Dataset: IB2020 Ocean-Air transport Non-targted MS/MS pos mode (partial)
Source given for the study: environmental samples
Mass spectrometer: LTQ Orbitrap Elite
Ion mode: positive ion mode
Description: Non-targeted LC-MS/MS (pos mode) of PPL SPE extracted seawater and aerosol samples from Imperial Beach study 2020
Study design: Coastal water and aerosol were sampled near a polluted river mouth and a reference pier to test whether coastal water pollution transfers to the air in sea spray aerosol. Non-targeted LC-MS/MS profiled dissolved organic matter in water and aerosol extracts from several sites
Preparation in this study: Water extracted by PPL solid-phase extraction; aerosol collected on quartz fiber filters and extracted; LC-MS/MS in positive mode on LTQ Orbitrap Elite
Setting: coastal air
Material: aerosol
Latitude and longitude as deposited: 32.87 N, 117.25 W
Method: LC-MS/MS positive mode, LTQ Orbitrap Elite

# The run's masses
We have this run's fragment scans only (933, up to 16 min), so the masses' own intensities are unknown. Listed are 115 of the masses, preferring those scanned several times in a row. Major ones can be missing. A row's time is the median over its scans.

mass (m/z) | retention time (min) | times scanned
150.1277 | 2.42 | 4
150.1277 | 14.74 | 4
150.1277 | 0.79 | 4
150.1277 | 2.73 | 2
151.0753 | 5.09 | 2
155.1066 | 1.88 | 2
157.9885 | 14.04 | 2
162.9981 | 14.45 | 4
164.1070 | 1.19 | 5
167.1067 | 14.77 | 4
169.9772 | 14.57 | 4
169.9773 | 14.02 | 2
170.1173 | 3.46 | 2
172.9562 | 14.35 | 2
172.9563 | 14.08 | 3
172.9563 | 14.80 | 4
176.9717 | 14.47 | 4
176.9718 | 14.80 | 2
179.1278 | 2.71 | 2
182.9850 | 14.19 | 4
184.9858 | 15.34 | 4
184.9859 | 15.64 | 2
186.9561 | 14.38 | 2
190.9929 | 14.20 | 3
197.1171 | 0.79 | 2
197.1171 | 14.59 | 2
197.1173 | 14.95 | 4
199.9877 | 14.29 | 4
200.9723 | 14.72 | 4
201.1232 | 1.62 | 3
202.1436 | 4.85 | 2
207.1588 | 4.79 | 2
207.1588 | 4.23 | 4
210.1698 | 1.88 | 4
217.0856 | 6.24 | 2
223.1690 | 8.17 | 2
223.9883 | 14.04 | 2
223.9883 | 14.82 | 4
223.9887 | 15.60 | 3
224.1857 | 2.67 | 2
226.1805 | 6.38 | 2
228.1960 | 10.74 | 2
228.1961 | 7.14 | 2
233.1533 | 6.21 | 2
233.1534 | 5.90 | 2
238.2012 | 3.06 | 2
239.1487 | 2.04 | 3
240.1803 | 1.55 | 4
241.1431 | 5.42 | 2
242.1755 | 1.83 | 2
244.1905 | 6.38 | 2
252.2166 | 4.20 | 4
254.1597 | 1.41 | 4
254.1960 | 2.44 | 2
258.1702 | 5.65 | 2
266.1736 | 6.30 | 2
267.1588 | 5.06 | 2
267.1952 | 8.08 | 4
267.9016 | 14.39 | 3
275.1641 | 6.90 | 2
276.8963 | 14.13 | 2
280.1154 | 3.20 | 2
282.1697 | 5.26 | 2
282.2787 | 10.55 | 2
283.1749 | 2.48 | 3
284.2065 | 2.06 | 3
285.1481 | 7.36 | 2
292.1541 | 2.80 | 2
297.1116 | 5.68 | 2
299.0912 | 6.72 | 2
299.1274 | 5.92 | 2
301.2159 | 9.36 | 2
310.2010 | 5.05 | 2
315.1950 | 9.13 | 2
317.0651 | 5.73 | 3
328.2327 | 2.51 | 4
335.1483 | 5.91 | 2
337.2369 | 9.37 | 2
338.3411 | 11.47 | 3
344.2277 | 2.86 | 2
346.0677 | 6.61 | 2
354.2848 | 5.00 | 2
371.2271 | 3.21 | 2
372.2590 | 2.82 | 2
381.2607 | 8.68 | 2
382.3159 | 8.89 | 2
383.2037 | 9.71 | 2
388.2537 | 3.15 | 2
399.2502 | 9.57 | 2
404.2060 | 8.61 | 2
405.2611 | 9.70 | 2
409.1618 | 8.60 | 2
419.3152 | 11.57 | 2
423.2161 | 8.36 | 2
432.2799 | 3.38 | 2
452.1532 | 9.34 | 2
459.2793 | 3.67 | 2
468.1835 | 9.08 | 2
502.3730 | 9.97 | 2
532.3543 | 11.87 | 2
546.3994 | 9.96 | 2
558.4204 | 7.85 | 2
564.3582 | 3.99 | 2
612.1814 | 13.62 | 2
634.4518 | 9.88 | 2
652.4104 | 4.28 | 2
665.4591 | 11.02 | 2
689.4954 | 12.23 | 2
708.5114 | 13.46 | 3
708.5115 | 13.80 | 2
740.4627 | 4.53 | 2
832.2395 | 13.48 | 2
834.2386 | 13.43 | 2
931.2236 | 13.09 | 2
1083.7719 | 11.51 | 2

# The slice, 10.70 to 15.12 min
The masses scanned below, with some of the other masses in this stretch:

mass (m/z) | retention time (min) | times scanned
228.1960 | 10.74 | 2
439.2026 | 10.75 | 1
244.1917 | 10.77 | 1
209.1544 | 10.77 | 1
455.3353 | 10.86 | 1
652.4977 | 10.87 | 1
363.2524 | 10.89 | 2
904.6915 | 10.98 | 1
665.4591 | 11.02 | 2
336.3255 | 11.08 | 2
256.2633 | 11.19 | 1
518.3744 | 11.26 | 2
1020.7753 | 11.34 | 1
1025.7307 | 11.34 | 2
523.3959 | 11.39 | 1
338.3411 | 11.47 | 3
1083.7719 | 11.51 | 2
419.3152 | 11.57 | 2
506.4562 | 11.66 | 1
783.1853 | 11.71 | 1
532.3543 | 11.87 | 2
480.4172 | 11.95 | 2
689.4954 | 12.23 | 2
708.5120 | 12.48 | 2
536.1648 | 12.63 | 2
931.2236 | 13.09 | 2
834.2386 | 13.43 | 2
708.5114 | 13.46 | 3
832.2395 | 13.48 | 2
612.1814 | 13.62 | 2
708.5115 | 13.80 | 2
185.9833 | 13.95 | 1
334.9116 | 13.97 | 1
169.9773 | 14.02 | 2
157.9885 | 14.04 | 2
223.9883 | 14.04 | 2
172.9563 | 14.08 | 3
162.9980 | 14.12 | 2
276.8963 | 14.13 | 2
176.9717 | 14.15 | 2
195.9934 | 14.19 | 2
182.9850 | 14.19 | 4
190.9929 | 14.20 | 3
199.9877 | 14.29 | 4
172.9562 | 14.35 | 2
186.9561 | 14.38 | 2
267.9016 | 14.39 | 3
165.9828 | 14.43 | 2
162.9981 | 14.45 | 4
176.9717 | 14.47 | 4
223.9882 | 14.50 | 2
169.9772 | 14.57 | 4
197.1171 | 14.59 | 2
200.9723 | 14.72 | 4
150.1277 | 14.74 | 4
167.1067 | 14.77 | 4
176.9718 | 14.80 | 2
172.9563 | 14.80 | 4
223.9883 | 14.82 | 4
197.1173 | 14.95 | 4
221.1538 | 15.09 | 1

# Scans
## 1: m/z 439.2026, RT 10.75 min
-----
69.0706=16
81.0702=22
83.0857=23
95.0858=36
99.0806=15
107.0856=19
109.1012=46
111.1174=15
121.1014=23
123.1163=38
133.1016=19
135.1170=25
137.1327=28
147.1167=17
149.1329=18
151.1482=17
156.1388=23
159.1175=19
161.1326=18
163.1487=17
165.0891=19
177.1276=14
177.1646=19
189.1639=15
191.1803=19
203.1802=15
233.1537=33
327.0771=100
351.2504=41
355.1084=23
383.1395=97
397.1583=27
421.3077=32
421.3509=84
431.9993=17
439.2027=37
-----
Ion formula probably C26H32O4P+. (p = 0.50).
Fragment ions: 69.0706: C5H9+ | 81.0702: C6H9+ | 83.0857: C6H11+ | 95.0858: C7H11+ | 99.0806: C6H11O+ | 107.0856: C8H11+ | 109.1012: C8H13+ | 111.1174: C8H15+ | 121.1014: C9H13+ | 123.1163: C9H15+ | 133.1016: C10H13+ | 135.1170: C10H15+ | 137.1327: C10H17+ | 147.1167: C11H15+ | 149.1329: C11H17+ | 151.1482: C11H19+ | 159.1175: C12H15+ | 161.1326: C12H17+ | 163.1487: C12H19+ | 177.1276: C12H17O+ | 177.1646: C13H21+ | 189.1639: C14H21+ | 327.0771: C18H16O4P+ | 355.1084: C20H20O4P+ | 383.1395: C22H24O4P+ | 439.2027: C26H32O4P+ precursor

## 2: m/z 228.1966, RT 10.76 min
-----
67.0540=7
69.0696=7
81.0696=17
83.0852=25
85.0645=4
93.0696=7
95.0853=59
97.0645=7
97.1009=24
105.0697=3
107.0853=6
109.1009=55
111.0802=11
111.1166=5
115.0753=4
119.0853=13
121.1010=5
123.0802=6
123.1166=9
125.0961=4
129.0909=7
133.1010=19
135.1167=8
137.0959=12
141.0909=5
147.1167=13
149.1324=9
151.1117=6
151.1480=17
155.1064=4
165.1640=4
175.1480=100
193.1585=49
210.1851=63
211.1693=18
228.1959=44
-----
Neutral losses: NH3 to 211.1693, H2O to 210.1851, H2O + NH3 to 193.1585. Fragments with one fitting formula: 151.1480 C11H19+, 129.0909 C7H13O2+, 123.1166 C9H15+, 111.1166 C8H15+, 111.0802 C7H11O+, 109.1009 C8H13+, 97.1009 C7H13+, 97.0645 C6H9O+, 95.0853 C7H11+, 83.0852 C6H11+, 81.0696 C6H9+, 69.0696 C5H9+, 67.0540 C5H7+.

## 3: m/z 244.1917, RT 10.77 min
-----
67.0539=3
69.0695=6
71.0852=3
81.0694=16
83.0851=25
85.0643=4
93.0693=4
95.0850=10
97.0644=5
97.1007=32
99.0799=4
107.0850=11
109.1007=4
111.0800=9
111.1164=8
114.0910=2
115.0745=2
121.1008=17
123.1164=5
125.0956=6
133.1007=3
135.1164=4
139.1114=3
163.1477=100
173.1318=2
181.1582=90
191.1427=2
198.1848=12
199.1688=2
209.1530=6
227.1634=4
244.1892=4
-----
Fragments with one fitting formula: 125.0956 C8H13O+, 123.1164 C9H15+, 111.1164 C8H15+, 111.0800 C7H11O+, 97.1007 C7H13+, 97.0644 C6H9O+, 95.0850 C7H11+, 83.0851 C6H11+, 81.0694 C6H9+, 69.0695 C5H9+.

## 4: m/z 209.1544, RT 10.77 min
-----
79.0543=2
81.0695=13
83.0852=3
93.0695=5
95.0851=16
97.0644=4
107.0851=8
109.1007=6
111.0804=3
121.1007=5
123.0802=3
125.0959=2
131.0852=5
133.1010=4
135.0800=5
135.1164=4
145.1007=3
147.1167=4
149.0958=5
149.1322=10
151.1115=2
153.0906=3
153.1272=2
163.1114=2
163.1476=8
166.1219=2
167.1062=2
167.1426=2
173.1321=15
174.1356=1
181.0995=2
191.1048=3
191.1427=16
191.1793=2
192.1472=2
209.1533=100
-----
Neutral losses: H2O to 191.1427, 2 H2O to 173.1321, C2H6O to 163.1114, C2H4O2 to 149.1322. Fragments with one fitting formula: 167.1426 C11H19O+, 163.1476 C12H19+, 163.1114 C11H15O+, 153.1272 C10H17O+, 151.1115 C10H15O+, 149.1322 C11H17+, 149.0958 C10H13O+, 147.1167 C11H15+, 135.1164 C10H15+, 135.0800 C9H11O+, 133.1010 C10H13+, 125.0959 C8H13O+, 123.0802 C8H11O+, 121.1007 C9H13+, 111.0804 C7H11O+, 109.1007 C8H13+, 107.0851 C8H11+, 97.0644 C6H9O+, 95.0851 C7H11+, 93.0695 C7H9+, 83.0852 C6H11+, 81.0695 C6H9+, 79.0543 C6H7+.

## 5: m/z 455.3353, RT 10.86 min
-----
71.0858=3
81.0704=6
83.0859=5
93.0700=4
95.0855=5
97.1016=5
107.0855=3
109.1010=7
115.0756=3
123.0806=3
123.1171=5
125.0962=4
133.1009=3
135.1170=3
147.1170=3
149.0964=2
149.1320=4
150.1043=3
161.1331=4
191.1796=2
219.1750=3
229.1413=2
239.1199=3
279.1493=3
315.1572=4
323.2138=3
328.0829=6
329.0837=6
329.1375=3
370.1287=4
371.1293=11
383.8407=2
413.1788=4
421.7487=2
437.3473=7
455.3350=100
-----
Ion formula probably C24H48NaO6+. Another ion of the same compound would help confirm this. (p = 0.55).
Fragment ions: 71.0858: C5H11+ | 81.0704: C6H9+ | 83.0859: C6H11+ | 93.0700: C7H9+ | 95.0855: C7H11+ | 97.1016: C7H13+ | 107.0855: C8H11+ | 109.1010: C8H13+ | 115.0756: C6H11O2+ | 123.0806: C8H11O+ | 123.1171: C9H15+ | 125.0962: C8H13O+ | 133.1009: C10H13+ | 135.1170: C10H15+ | 147.1170: C11H15+ | 149.0964: C10H13O+ | 149.1320: C11H17+ | 150.1043: C10H14O+• | 161.1331: C12H17+ | 191.1796: C14H23+ | 219.1750: C15H23O+ | 229.1413: C10H22NaO4+ | 455.3350: C24H48NaO6+ precursor

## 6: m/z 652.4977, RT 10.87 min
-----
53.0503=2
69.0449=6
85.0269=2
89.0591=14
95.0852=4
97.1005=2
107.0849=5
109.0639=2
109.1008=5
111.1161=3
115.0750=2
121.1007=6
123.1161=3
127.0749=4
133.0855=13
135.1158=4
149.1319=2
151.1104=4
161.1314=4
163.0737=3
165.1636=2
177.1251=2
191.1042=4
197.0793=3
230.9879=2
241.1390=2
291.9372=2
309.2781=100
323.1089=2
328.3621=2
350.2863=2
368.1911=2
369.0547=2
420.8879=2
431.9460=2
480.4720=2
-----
Ion C34H70NO10+, likely [M+NH4]+ of C34H66O10; structure open. This scan alone may not settle the call. (p = 0.75).
Fragment ions: 107.0849: C8H11+ | 109.1008: C8H13+ | 121.1007: C9H13+ | 309.2781: C20H37O2+
Structure candidates for C34H66O10 [M+NH4]+, most likely first: 41% CCCCCCCCC=CCCCCCCCC(=O)OCCOCCOCCOCCOCCOCCOCCOCCO | 59% none of these

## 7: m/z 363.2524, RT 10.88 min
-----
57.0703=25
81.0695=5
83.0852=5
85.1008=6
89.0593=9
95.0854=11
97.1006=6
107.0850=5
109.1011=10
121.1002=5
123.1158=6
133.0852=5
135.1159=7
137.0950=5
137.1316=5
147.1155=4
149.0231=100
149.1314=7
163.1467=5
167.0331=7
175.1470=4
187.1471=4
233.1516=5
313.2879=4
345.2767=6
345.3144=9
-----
Ion C22H35O4+, likely [M+H]+ of C22H34O4; structure open. This scan alone may not settle the call. (p = 0.86).
Fragment ions: 57.0703: C4H9+ | 81.0695: C6H9+ | 83.0852: C6H11+ | 85.1008: C6H13+ | 95.0854: C7H11+ | 97.1006: C7H13+ | 107.0850: C8H11+ | 109.1011: C8H13+ | 121.1002: C9H13+ | 123.1158: C9H15+ | 135.1159: C10H15+ | 137.0950: C9H13O+ | 137.1316: C10H17+ | 149.0231: C8H5O3+ | 149.1314: C11H17+ | 167.0331: C8H7O4+ | 175.1470: C13H19+ | 187.1471: C14H19+

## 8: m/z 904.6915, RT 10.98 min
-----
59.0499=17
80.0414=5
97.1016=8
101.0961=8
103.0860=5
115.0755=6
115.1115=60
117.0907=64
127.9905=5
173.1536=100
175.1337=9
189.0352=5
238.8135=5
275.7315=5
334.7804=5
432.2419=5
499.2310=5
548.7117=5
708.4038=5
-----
Ion formula probably C46H98NO15+. (p = 0.61).
Fragment ions: 59.0499: C3H7O+ | 97.1016: C7H13+ | 101.0961: C6H13O+ | 115.0755: C6H11O2+ | 115.1115: C7H15O+ | 117.0907: C6H13O2+ | 173.1536: C10H21O2+
Structure candidates for C46H94O15 [M+NH4]+, most likely first: 38% CCCCOCC(C)OCC(C)OCC(C)OCC(C)OCC(C)OCC(C)OCC(C)OCC(C)OCC(C)OCC(C)OCC(C)OCC(C)OCC(C)OCC(C)O | 11% CCCCOC(C)COC(C)COC(C)COC(C)COC(C)COC(C)COC(C)COC(C)COC(C)COC(C)COC(C)COC(C)COC(C)COC(C)CO | 51% none of these

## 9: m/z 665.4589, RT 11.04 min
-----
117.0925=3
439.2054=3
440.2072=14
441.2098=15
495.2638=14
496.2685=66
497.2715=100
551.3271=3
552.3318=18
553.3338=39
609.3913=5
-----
Ion formula probably C42H64O4P+. The selected precursor is its M+2 isotope peak.

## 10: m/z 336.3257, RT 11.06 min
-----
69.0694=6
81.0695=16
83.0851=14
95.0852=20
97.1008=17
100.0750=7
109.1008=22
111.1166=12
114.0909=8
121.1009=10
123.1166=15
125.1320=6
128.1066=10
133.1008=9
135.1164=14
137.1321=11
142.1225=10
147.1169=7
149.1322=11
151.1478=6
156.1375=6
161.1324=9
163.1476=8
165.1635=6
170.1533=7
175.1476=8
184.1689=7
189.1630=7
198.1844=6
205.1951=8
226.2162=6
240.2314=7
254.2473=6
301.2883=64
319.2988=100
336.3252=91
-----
Composition C22H42NO+; not identified further. (p = 0.99).
Fragment ions: 69.0694: C5H9+ | 81.0695: C6H9+ | 83.0851: C6H11+ | 95.0852: C7H11+ | 97.1008: C7H13+ | 100.0750: C5H10NO+ | 109.1008: C8H13+ | 111.1166: C8H15+ | 114.0909: C6H12NO+ | 121.1009: C9H13+ | 123.1166: C9H15+ | 125.1320: C9H17+ | 128.1066: C7H14NO+ | 133.1008: C10H13+ | 135.1164: C10H15+ | 137.1321: C10H17+ | 142.1225: C8H16NO+ | 147.1169: C11H15+ | 149.1322: C11H17+ | 151.1478: C11H19+ | 156.1375: C9H18NO+ | 161.1324: C12H17+ | 163.1476: C12H19+ | 165.1635: C12H21+ | 170.1533: C10H20NO+ | 175.1476: C13H19+ | 184.1689: C11H22NO+ | 198.1844: C12H24NO+ | 205.1951: C15H25+ | 226.2162: C14H28NO+ | 240.2314: C15H30NO+ | 254.2473: C16H32NO+ | 301.2883: C22H37+ | 319.2988: C22H39O+ | 336.3252: C22H42NO+ precursor

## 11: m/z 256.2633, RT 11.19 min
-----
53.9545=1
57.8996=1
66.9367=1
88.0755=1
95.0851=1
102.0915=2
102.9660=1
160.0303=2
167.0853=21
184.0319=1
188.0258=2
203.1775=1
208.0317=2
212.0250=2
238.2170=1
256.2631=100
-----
Ion formula probably C16H34NO+. The call may need more than this one scan.

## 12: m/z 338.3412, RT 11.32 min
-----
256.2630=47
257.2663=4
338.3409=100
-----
[M+H]+ of C22H43NO; probably N-cyclohexylhexadecanamide, CCCCCCCCCCCCCCCC(=O)NC1CCCCC1 or a near isomer. (p = 0.75). Class: Fatty Acyls.
Fragment ions: 256.2630: C16H34NO+ | 338.3409: C22H44NO+ precursor

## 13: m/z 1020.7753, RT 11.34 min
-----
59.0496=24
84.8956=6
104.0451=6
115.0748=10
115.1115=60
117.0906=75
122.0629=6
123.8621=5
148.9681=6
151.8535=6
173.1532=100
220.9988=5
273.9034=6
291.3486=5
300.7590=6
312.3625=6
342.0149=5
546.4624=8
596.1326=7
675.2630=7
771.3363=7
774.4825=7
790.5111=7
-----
Fragments with one fitting formula: 173.1532 C10H21O2+, 117.0906 C6H13O2+, 115.1115 C7H15O+, 115.0748 C6H11O2+.

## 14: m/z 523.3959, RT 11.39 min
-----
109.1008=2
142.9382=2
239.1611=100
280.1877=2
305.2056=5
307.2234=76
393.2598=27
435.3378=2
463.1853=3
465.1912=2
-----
Formula candidates: C29H56NaO6+, score 0.18.

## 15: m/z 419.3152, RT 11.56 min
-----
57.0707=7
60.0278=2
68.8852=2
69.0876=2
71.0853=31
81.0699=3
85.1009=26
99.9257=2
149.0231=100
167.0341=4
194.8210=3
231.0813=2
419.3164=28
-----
Formula candidates: C26H43O4+, score 0.89. If right, neutral C26H42O4, [M+H]+. Under C26H43O4+: assigned product ions: 167.0341 C8H7O4+, 149.0231 C8H5O3+, 85.1009 C6H13+, 71.0853 C5H11+, 57.0707 C4H9+.

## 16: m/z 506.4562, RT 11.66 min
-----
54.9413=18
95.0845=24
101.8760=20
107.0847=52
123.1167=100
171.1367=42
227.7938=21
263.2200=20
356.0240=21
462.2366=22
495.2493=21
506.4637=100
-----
Ion formula probably C32H60NO3+.

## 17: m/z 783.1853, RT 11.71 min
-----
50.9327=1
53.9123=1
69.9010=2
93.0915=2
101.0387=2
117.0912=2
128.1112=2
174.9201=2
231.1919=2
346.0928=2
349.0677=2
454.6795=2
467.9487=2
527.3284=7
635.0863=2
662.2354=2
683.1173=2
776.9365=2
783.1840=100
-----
Fragments with one fitting formula: 117.0912 C6H13O2+, 101.0387 C8H5+.

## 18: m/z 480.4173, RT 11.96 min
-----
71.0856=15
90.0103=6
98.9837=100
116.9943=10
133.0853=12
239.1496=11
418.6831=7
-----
Ion formula probably C26H59NO4P+. (p = 0.50).
Fragment ions: 71.0856: C5H11+ | 98.9837: H4O4P+

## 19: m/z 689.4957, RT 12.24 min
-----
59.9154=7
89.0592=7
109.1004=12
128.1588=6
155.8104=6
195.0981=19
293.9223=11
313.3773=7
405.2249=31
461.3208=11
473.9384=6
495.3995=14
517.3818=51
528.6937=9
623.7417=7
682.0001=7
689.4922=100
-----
Composition C39H70NaO8+; not identified further. This scan alone may not settle the call.

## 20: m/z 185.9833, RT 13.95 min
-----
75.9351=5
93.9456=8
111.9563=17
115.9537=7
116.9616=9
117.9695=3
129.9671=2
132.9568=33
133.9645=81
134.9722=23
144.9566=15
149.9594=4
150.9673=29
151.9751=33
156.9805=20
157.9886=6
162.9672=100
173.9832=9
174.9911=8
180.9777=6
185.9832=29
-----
Likely inorganic or metal-containing ion. (p = 0.80)

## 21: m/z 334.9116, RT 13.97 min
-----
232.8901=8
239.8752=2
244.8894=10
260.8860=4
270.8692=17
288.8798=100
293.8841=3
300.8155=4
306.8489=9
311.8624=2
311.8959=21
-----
Likely inorganic or metal-containing ion. (p = 0.80)

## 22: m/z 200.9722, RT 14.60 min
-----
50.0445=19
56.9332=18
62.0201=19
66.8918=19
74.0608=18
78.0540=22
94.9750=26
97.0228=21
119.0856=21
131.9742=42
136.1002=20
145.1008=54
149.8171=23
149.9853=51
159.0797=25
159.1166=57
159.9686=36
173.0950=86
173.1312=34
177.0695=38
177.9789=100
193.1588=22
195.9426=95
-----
Likely inorganic or metal-containing ion. This scan alone may not settle the call. (p = 0.78)

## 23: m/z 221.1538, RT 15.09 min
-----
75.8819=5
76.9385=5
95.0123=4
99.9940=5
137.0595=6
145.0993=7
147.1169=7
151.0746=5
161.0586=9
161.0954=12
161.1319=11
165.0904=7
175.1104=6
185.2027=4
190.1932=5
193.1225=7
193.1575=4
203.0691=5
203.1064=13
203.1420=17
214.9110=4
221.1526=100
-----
Ion formula probably C14H21O2+. (p = 0.86).
Fragment ions: 95.0123: C5H3O2+ | 137.0595: C8H9O2+ | 147.1169: C11H15+ | 151.0746: C9H11O2+ | 161.0954: C11H13O+ | 161.1319: C12H17+ | 165.0904: C10H13O2+ | 193.1225: C12H17O2+ | 193.1575: C13H21O+ | 203.1420: C14H19O+ | 221.1526: C14H21O2+ precursor

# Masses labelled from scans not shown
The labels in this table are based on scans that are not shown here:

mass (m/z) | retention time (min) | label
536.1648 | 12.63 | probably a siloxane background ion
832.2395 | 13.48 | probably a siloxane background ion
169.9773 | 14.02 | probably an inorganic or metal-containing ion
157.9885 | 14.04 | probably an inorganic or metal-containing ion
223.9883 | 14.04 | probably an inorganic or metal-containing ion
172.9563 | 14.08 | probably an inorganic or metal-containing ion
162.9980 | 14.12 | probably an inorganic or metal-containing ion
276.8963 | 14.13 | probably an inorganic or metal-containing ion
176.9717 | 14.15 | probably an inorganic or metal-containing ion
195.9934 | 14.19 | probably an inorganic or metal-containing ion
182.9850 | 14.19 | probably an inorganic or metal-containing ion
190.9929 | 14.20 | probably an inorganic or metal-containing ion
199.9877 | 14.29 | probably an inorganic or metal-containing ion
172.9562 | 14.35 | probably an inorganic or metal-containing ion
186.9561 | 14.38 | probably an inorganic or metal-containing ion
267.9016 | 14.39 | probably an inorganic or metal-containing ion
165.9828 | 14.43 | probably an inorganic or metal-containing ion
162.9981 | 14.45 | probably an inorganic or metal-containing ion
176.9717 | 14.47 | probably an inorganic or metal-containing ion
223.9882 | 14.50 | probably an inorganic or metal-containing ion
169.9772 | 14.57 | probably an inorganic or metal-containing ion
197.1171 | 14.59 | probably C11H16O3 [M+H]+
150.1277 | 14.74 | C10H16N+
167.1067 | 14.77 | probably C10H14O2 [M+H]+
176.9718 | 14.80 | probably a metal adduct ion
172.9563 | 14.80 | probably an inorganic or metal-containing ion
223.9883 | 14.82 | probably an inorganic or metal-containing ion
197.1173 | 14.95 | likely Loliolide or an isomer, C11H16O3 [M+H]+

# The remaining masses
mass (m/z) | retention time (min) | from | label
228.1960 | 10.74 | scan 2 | no label
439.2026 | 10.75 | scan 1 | tentatively C26H32O4P+
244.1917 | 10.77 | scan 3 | no label
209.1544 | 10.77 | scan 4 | no label
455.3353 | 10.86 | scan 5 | tentatively C24H48NaO6+
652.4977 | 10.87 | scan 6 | probably C34H66O10 [M+NH4]+
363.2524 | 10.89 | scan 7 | probably C22H34O4 [M+H]+
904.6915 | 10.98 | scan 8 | tentatively C46H98NO15+
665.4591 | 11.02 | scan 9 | perhaps an isotope peak of C42H64O4P+
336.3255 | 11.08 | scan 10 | C22H42NO+
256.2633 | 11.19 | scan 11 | tentatively C16H34NO+
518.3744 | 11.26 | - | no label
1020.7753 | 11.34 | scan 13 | no label
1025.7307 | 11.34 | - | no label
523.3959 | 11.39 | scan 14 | no label
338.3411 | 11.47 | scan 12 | likely N-cyclohexylhexadecanamide or an isomer, C22H43NO [M+H]+, usually a lab contaminant
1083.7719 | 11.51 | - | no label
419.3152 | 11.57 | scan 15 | no label
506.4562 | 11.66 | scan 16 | tentatively C32H60NO3+
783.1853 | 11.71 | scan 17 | no label
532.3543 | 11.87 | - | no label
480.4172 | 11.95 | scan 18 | tentatively C26H59NO4P+
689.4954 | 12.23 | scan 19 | probably C39H70NaO8+
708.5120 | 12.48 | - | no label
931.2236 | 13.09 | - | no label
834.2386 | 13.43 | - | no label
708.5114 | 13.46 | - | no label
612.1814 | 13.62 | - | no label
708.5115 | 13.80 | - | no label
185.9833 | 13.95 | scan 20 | probably an inorganic or metal-containing ion
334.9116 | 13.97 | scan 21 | probably an inorganic or metal-containing ion
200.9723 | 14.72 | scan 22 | probably an inorganic or metal-containing ion
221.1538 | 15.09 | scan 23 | tentatively C14H21O2+